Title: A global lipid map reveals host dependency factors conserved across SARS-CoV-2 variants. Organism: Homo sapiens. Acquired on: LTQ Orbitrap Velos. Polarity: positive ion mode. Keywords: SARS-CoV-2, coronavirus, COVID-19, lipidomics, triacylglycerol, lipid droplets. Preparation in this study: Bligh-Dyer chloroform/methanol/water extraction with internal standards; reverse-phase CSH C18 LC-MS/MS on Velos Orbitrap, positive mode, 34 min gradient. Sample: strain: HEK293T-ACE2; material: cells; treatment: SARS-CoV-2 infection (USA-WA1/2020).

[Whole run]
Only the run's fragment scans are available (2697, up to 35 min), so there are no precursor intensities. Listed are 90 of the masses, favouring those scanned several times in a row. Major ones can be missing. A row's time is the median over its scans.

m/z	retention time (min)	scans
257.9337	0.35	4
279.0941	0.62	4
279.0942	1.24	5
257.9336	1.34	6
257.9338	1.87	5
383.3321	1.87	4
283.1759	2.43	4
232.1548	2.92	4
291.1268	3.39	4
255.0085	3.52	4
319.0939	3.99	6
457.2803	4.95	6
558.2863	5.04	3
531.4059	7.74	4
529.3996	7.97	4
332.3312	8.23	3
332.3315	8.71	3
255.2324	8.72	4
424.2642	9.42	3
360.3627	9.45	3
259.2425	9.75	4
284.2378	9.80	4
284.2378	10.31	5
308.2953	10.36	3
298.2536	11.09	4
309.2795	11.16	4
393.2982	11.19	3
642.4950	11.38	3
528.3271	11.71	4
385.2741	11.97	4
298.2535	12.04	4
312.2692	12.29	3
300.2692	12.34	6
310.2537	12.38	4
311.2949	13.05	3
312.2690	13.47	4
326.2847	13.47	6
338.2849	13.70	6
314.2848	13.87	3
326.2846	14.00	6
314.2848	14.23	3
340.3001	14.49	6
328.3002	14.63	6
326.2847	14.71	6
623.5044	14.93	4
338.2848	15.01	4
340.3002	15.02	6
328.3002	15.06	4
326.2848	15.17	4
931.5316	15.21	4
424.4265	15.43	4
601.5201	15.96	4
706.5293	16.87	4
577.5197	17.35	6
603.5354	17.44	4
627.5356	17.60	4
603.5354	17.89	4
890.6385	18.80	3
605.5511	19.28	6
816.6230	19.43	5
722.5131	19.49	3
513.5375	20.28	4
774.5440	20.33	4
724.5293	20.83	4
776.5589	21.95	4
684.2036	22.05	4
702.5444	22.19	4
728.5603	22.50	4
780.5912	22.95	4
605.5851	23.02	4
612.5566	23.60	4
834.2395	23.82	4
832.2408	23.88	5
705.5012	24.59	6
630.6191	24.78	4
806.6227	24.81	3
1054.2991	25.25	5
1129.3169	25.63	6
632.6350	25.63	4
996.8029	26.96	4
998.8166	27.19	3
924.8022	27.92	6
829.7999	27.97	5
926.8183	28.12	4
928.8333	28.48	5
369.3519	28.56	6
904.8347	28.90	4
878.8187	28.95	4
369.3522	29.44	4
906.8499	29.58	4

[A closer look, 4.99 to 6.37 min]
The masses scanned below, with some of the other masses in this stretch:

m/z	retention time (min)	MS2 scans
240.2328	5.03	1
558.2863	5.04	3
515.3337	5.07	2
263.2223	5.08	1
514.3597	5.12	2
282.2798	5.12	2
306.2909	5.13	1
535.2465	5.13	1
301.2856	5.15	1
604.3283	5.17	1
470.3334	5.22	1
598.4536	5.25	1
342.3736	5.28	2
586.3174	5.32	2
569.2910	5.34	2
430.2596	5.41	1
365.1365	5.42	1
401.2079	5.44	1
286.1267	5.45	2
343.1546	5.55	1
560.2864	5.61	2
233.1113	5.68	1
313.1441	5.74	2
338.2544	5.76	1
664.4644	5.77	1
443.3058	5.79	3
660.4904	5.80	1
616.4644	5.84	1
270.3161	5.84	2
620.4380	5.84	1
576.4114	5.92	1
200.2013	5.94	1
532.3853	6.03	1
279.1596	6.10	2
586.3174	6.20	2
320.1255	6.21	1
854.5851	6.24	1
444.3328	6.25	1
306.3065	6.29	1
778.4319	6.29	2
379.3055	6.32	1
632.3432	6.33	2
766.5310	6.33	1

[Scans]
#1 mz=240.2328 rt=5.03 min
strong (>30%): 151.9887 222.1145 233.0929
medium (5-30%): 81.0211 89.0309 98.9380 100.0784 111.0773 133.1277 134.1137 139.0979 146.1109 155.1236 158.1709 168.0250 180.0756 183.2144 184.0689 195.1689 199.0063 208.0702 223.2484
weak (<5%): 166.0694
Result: Best ion formula, uncertain: C15H30NO+. A better scan would help confirm this. Some main peaks are unassigned, so the spectrum may be mixed.

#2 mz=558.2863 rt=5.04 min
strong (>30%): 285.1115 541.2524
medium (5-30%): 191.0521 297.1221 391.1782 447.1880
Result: The ion is C34H40NO6+. A better scan would help confirm this.

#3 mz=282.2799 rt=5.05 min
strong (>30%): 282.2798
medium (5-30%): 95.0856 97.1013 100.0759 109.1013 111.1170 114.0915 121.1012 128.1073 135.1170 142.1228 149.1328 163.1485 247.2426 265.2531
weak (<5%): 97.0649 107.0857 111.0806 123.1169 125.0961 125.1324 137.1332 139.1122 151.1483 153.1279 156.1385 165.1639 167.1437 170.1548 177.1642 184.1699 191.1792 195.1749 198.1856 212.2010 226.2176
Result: A weak lead: FA 18:1 amide, C18H35NO, [M+H]+. Estimated probability 0.61.
Peaks:
  282.2798 precursor
  265.2531 C18H33O+ (NH3 lost)
  247.2426 C18H31+ (H2O + NH3 lost)
  226.2176 C14H28NO+ (C4H8 lost)
  212.2010 C13H26NO+ (C5H10 lost)
  198.1856 C12H24NO+ (C6H12 lost)
  195.1749 C13H23O+ (C5H13N lost)
  184.1699 C11H22NO+ (C7H14 lost)
  170.1548 C10H20NO+ (C8H16 lost)
  167.1437 C11H19O+ (C7H17N lost)
  165.1639 C12H21+ (C6H15NO lost)
  156.1385 C9H18NO+ (C9H18 lost)
  153.1279 C10H17O+ (C8H19N lost)
  151.1483 C11H19+ (C7H17NO lost)
  149.1328 C11H17+
  142.1228 C8H16NO+ (C10H20 lost)
  139.1122 C9H15O+ (C9H21N lost)
  137.1332 C10H17+ (C8H19NO lost)
  135.1170 C10H15+
  128.1073 C7H14NO+ (C11H22 lost)
  125.1324 C9H17+ (C9H19NO lost)
  125.0961 C8H13O+ (C10H23N lost)
  123.1169 C9H15+ (C9H21NO lost)
  121.1012 C9H13+
  114.0915 C6H12NO+ (C12H24 lost)
  111.1170 C8H15+ (C10H21NO lost)
  111.0806 C7H11O+ (C11H25N lost)
  109.1013 C8H13+ (C10H23NO lost)
  107.0857 C8H11+
  100.0759 C5H10NO+ (C13H26 lost)
  97.1013 C7H13+ (C11H23NO lost)
  97.0649 C6H9O+ (C12H27N lost)
  95.0856 C7H11+ (C11H25NO lost)

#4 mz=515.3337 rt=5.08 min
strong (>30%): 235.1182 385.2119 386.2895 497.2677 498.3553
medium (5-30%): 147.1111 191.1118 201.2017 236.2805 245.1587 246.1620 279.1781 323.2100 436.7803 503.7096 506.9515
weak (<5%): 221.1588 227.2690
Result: The ion is C26H47N2O8+. This ion alone may not settle the call. Some main peaks are unassigned, so the spectrum may be mixed.

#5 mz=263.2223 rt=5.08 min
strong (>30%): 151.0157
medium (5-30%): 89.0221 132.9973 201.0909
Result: The ion is C14H31O4+. A better scan would help confirm this. Some main peaks are unassigned, so the spectrum may be mixed.

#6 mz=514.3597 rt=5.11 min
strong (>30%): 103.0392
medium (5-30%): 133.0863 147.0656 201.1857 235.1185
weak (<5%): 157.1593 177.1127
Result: Best ion formula, uncertain: C24H52NO10+. Estimated probability 0.67.
Peaks:
  235.1185 C10H19O6+
  201.1857 C12H25O2+
  177.1127 C8H17O4+
  157.1593 C10H21O+
  147.0656 C6H11O4+
  133.0863 C6H13O3+
  103.0392 C4H7O3+

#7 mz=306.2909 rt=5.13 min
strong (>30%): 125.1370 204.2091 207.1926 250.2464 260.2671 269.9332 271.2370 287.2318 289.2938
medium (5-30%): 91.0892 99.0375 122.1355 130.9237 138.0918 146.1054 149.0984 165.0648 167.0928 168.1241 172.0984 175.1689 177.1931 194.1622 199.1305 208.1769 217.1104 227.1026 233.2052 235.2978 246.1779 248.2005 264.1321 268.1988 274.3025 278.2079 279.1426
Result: No confident match or formula.

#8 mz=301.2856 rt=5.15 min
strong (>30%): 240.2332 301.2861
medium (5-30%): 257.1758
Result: Ion C17H37N2O2+, likely [M+H]+ of C17H36N2O2; structure open. Estimated probability 0.81.
Peaks:
  301.2861 precursor
  240.2332 C15H30NO+ (C2H7NO lost)
Chance of each structure:
  47% lauramidopropyl dimethylamine oxide, CCCCCCCCCCCC(=O)NCCC[N+](C)(C)[O-] as [M+H]+
  6% N-[2-(2-hydroxyethylamino)ethyl]tridecanamide, CCCCCCCCCCCCC(=O)NCCNCCO as [M+H]+
  4% N-[3-(2-hydroxyethylamino)propyl]dodecanamide, CCCCCCCCCCCC(=O)NCCCNCCO as [M+H]+
  3% 3-(dodecanoylamino)propyl-hydroxy-dimethylazanium, CCCCCCCCCCCC(=O)NCCC[N+](C)(C)O as [M]+
  40% none of these

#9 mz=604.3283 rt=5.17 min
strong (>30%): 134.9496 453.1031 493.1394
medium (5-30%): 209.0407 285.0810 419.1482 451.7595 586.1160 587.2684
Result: The ion is C36H46NO7+. A better scan would help confirm this. Some main peaks are unassigned, so the spectrum may be mixed.

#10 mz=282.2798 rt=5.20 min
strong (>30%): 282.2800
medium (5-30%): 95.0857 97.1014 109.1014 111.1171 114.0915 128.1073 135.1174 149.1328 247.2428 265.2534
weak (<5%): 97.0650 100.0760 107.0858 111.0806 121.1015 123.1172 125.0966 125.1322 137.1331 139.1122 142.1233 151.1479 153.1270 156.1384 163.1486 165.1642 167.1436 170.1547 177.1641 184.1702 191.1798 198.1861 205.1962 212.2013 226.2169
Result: A weak lead: FA 18:1 amide, C18H35NO, [M+H]+. Estimated probability 0.61.
Peaks:
  282.2800 precursor
  265.2534 C18H33O+ (NH3 lost)
  247.2428 C18H31+ (H2O + NH3 lost)
  226.2169 C14H28NO+ (C4H8 lost)
  212.2013 C13H26NO+ (C5H10 lost)
  205.1962 C15H25+
  198.1861 C12H24NO+ (C6H12 lost)
  184.1702 C11H22NO+ (C7H14 lost)
  170.1547 C10H20NO+ (C8H16 lost)
  167.1436 C11H19O+ (C7H17N lost)
  165.1642 C12H21+ (C6H15NO lost)
  156.1384 C9H18NO+ (C9H18 lost)
  153.1270 C10H17O+ (C8H19N lost)
  151.1479 C11H19+ (C7H17NO lost)
  149.1328 C11H17+
  142.1233 C8H16NO+ (C10H20 lost)
  139.1122 C9H15O+ (C9H21N lost)
  137.1331 C10H17+ (C8H19NO lost)
  135.1174 C10H15+
  128.1073 C7H14NO+ (C11H22 lost)
  125.1322 C9H17+ (C9H19NO lost)
  125.0966 C8H13O+ (C10H23N lost)
  123.1172 C9H15+ (C9H21NO lost)
  121.1015 C9H13+
  114.0915 C6H12NO+ (C12H24 lost)
  111.1171 C8H15+ (C10H21NO lost)
  111.0806 C7H11O+ (C11H25N lost)
  109.1014 C8H13+ (C10H23NO lost)
  107.0858 C8H11+
  100.0760 C5H10NO+ (C13H26 lost)
  97.1014 C7H13+ (C11H23NO lost)
  97.0650 C6H9O+ (C12H27N lost)
  95.0857 C7H11+ (C11H25NO lost)

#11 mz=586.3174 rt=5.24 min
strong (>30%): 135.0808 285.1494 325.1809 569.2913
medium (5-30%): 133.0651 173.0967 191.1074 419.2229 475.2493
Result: Tentatively CC(C)(c1ccc(O)cc1)c1ccc(OCC(O)COc2ccc(C(C)(C)c3ccc(OCC4CO4)cc3)cc2)cc1 or a related isomer (C36H40O6, [M+NH4]+). Estimated probability 0.50. Likely class: Benzene and substituted derivatives.
Peaks:
  569.2913 C36H41O6+ (NH3 lost)
  475.2493 C30H35O5+ (C6H9NO lost)
  419.2229 C27H31O4+ (C9H13NO2 lost)
  325.1809 C21H25O3+
  285.1494 C18H21O3+
  191.1074 C12H15O2+
  173.0967 C12H13O+
  135.0808 C9H11O+
  133.0651 C9H9O+
Chance of each structure for C36H40O6 [M+NH4]+:
  39% CC(C)(c1ccc(O)cc1)c1ccc(OCC(O)COc2ccc(C(C)(C)c3ccc(OCC4CO4)cc3)cc2)cc1
  32% CC1(C)c2ccc(cc2)OCC(O)COc2ccc(cc2)C(C)(C)c2ccc(cc2)OCC(O)COc2ccc1cc2
  29% none of these

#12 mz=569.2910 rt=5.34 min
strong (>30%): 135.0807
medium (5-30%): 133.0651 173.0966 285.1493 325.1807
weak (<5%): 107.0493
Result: Elutes with scan 11, and the two masses fit one molecule, C36H40O6, as [M+NH4]+ there and [M+H]+ here. Tentatively CC(C)(c1ccc(O)cc1)c1ccc(OCC(O)COc2ccc(C(C)(C)c3ccc(OCC4CO4)cc3)cc2)cc1 or a related isomer (C36H40O6, [M+H]+). Estimated probability 0.51. Likely class: Benzene and substituted derivatives.
Peaks:
  325.1807 C21H25O3+
  285.1493 C18H21O3+
  173.0966 C12H13O+
  135.0807 C9H11O+
  133.0651 C9H9O+
  107.0493 C7H7O+

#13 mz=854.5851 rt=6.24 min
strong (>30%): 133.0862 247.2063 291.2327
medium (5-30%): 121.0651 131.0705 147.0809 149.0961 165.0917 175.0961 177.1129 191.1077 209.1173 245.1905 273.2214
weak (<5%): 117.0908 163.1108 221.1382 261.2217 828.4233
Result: Tentatively CCCCCCCCCc1ccc(OCCOCCOCCOCCOCCOCCOCCOCCOCCOCCOCCOCCOCCOCCO)cc1 or a related isomer (C43H80O15, [M+NH4]+). Estimated probability 0.52. Likely class: Phenol ethers.
Peaks:
  291.2327 C19H31O2+
  273.2214 C19H29O+
  261.2217 C18H29O+
  247.2063 C17H27O+
  245.1905 C17H25O+
  221.1382 C10H21O5+
  209.1173 C12H17O3+
  191.1077 C12H15O2+
  177.1129 C8H17O4+
  175.0961 C8H15O4+
  165.0917 C10H13O2+
  149.0961 C10H13O+
  147.0809 C10H11O+
  133.0862 C6H13O3+
  131.0705 C6H11O3+
  121.0651 C8H9O+
  117.0908 C6H13O2+
Chance of each structure for C43H80O15 [M+NH4]+:
  23% CCCCCCCCCc1ccc(OCCOCCOCCOCCOCCOCCOCCOCCOCCOCCOCCOCCOCCOCCO)cc1
  4% CCC(C)CCC(CC)c1ccc(OCCOCCOCCOCCOCCOCCOCCOCCOCCOCCOCCOCCOCCOCCO)cc1
  3% CCCCCCC(C)(C)c1ccc(OCCOCCOCCOCCOCCOCCOCCOCCOCCOCCOCCOCCOCCOCCO)cc1
  70% none of these

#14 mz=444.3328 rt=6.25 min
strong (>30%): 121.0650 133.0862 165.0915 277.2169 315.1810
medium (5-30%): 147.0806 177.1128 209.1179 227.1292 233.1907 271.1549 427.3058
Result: Likely CC(C)(C)CC(C)(C)c1ccc(OCCOCCOCCOCCOCCO)cc1 (C24H42O6, [M+NH4]+). Estimated probability 0.71. Likely class: Benzene and substituted derivatives.
Peaks:
  427.3058 C24H43O6+ (NH3 lost)
  315.1810 C16H27O6+ from *c1ccc(OCCOCCOCCOCCOCCO)cc1
  271.1549 C14H23O5+ (C10H23NO lost)
  233.1907 C16H25O+ from *CCOc1ccc(C(C)(C)CC(C)(C)C)cc1
  227.1292 C12H19O4+
  209.1179 C12H17O3+
  165.0915 C10H13O2+
  147.0806 C10H11O+
  121.0650 C8H9O+
Chance of each structure for C24H42O6 [M+NH4]+:
  71% CC(C)(C)CC(C)(C)c1ccc(OCCOCCOCCOCCOCCO)cc1
  4% CCCCCC(C)(C)c1ccc(OCCOCCOCCOCCOCCO)cc1
  25% none of these

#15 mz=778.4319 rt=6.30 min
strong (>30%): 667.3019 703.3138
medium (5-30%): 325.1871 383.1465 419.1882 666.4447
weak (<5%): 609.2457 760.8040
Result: Best ion formula, uncertain: C48H60NO8+. A better scan would help confirm this. Some main peaks are unassigned, so the spectrum may be mixed.

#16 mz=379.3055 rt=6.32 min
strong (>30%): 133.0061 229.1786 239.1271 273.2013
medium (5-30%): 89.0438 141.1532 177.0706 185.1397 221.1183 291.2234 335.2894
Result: The ion is C20H43O6+. A better scan would help confirm this. Some main peaks are unassigned, so the spectrum may be mixed.

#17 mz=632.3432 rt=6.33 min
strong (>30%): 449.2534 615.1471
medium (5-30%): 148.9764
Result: Ion C34H50NO10+, likely [M+NH4]+ of C34H46O10; structure open. Estimated probability 0.88. Likely class: Benzene and substituted derivatives. A better scan would help confirm this.
Peaks:
  449.2534 C25H37O7+ (C9H13NO3 lost)
Chance of each structure for C34H46O10 [M+NH4]+:
  17% O=C(CCCCCCCCCCC(=O)OCCOCCOC(=O)c1ccccc1)OCCOCCOC(=O)c1ccccc1 (in silico)
  83% none of these

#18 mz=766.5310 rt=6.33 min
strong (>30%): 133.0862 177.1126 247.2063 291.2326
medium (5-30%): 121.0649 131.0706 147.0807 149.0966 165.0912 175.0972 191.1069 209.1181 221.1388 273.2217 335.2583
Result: Tentatively CCCCCCCCCc1ccc(OCCOCCOCCOCCOCCOCCOCCOCCOCCOCCOCCOCCO)cc1 or a related isomer (C39H72O13, [M+NH4]+). Estimated probability 0.53. Likely class: Phenol ethers.
Peaks:
  335.2583 C21H35O3+
  291.2326 C19H31O2+
  273.2217 C19H29O+
  247.2063 C17H27O+
  221.1388 C10H21O5+
  209.1181 C12H17O3+
  191.1069 C12H15O2+
  177.1126 C8H17O4+
  175.0972 C8H15O4+
  165.0912 C10H13O2+
  149.0966 C10H13O+
  147.0807 C10H11O+
  133.0862 C6H13O3+
  131.0706 C6H11O3+
  121.0649 C8H9O+
Chance of each structure for C39H72O13 [M+NH4]+:
  36% CCCCCCCCCc1ccc(OCCOCCOCCOCCOCCOCCOCCOCCOCCOCCOCCOCCO)cc1
  4% CCC(C)CCC(CC)c1ccc(OCCOCCOCCOCCOCCOCCOCCOCCOCCOCCOCCOCCO)cc1
  3% CCCCCCC(C)(C)c1ccc(OCCOCCOCCOCCOCCOCCOCCOCCOCCOCCOCCOCCO)cc1
  57% none of these

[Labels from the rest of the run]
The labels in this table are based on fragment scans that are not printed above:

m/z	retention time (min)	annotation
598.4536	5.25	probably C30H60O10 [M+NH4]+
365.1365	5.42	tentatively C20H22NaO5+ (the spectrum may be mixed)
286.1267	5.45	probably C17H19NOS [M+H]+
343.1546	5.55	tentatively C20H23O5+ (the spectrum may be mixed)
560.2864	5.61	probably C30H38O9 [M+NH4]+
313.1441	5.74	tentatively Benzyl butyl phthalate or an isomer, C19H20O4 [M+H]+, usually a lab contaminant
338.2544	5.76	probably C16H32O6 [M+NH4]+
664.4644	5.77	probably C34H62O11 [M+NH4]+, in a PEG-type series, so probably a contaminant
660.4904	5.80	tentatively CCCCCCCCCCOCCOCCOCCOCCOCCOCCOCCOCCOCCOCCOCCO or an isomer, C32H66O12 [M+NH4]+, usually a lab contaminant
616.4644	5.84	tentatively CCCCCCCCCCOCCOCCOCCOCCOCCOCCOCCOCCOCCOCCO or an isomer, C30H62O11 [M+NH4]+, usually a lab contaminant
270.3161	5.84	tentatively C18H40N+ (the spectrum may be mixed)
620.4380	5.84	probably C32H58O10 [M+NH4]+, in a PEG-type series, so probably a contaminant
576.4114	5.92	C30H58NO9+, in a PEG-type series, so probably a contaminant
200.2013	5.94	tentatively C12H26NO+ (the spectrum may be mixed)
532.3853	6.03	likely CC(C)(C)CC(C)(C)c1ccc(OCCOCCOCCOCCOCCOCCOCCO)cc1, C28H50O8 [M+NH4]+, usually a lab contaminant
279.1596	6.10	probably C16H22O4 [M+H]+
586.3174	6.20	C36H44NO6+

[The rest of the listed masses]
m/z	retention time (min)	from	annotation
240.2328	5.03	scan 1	tentatively C15H30NO+ (the spectrum may be mixed)
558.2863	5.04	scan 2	probably C34H40NO6+
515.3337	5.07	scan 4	probably C26H47N2O8+ (the spectrum may be mixed)
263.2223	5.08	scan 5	probably C14H31O4+ (the spectrum may be mixed)
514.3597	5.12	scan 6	tentatively C24H52NO10+
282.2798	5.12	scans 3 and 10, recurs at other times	tentatively FA 18:1 amide, C18H35NO [M+H]+, usually a lab contaminant (perhaps background, or a peak's tail)
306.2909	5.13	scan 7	unlabelled
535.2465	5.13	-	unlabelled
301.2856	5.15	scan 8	probably C17H36N2O2 [M+H]+
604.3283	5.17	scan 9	probably C36H46NO7+ (the spectrum may be mixed)
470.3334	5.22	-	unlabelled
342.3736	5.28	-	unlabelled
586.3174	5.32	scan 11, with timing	probably [M+NH4]+ of the molecule that gives 569.2910 (C36H40O6), usually a lab contaminant
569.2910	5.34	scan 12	tentatively CC(C)(c1ccc(O)cc1)c1ccc(OCC(O)COc2ccc(C(C)(C)c3ccc(OCC4CO4)cc3)cc2)cc1 or an isomer, C36H40O6 [M+H]+, usually a lab contaminant
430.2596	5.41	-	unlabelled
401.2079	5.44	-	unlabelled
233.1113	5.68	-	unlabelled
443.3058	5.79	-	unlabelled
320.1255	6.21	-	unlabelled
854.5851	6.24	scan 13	tentatively CCCCCCCCCc1ccc(OCCOCCOCCOCCOCCOCCOCCOCCOCCOCCOCCOCCOCCOCCO)cc1 or an isomer, C43H80O15 [M+NH4]+, usually a lab contaminant
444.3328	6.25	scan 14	likely CC(C)(C)CC(C)(C)c1ccc(OCCOCCOCCOCCOCCO)cc1, C24H42O6 [M+NH4]+, usually a lab contaminant
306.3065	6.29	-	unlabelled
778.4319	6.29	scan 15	tentatively C48H60NO8+ (the spectrum may be mixed)
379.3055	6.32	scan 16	probably C20H43O6+ (the spectrum may be mixed)
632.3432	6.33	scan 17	probably C34H46O10 [M+NH4]+
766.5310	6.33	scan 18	tentatively CCCCCCCCCc1ccc(OCCOCCOCCOCCOCCOCCOCCOCCOCCOCCOCCOCCO)cc1 or an isomer, C39H72O13 [M+NH4]+, usually a lab contaminant

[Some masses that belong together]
- At 5.34 min, 2 masses probably come from one molecule, tentatively CC(C)(c1ccc(O)cc1)c1ccc(OCC(O)COc2ccc(C(C)(C)c3ccc(OCC4CO4)cc3)cc2)cc1 or an isomer (C36H40O6), usually a lab contaminant: 569.2910 [M+H]+ and 586.3174 [M+NH4]+.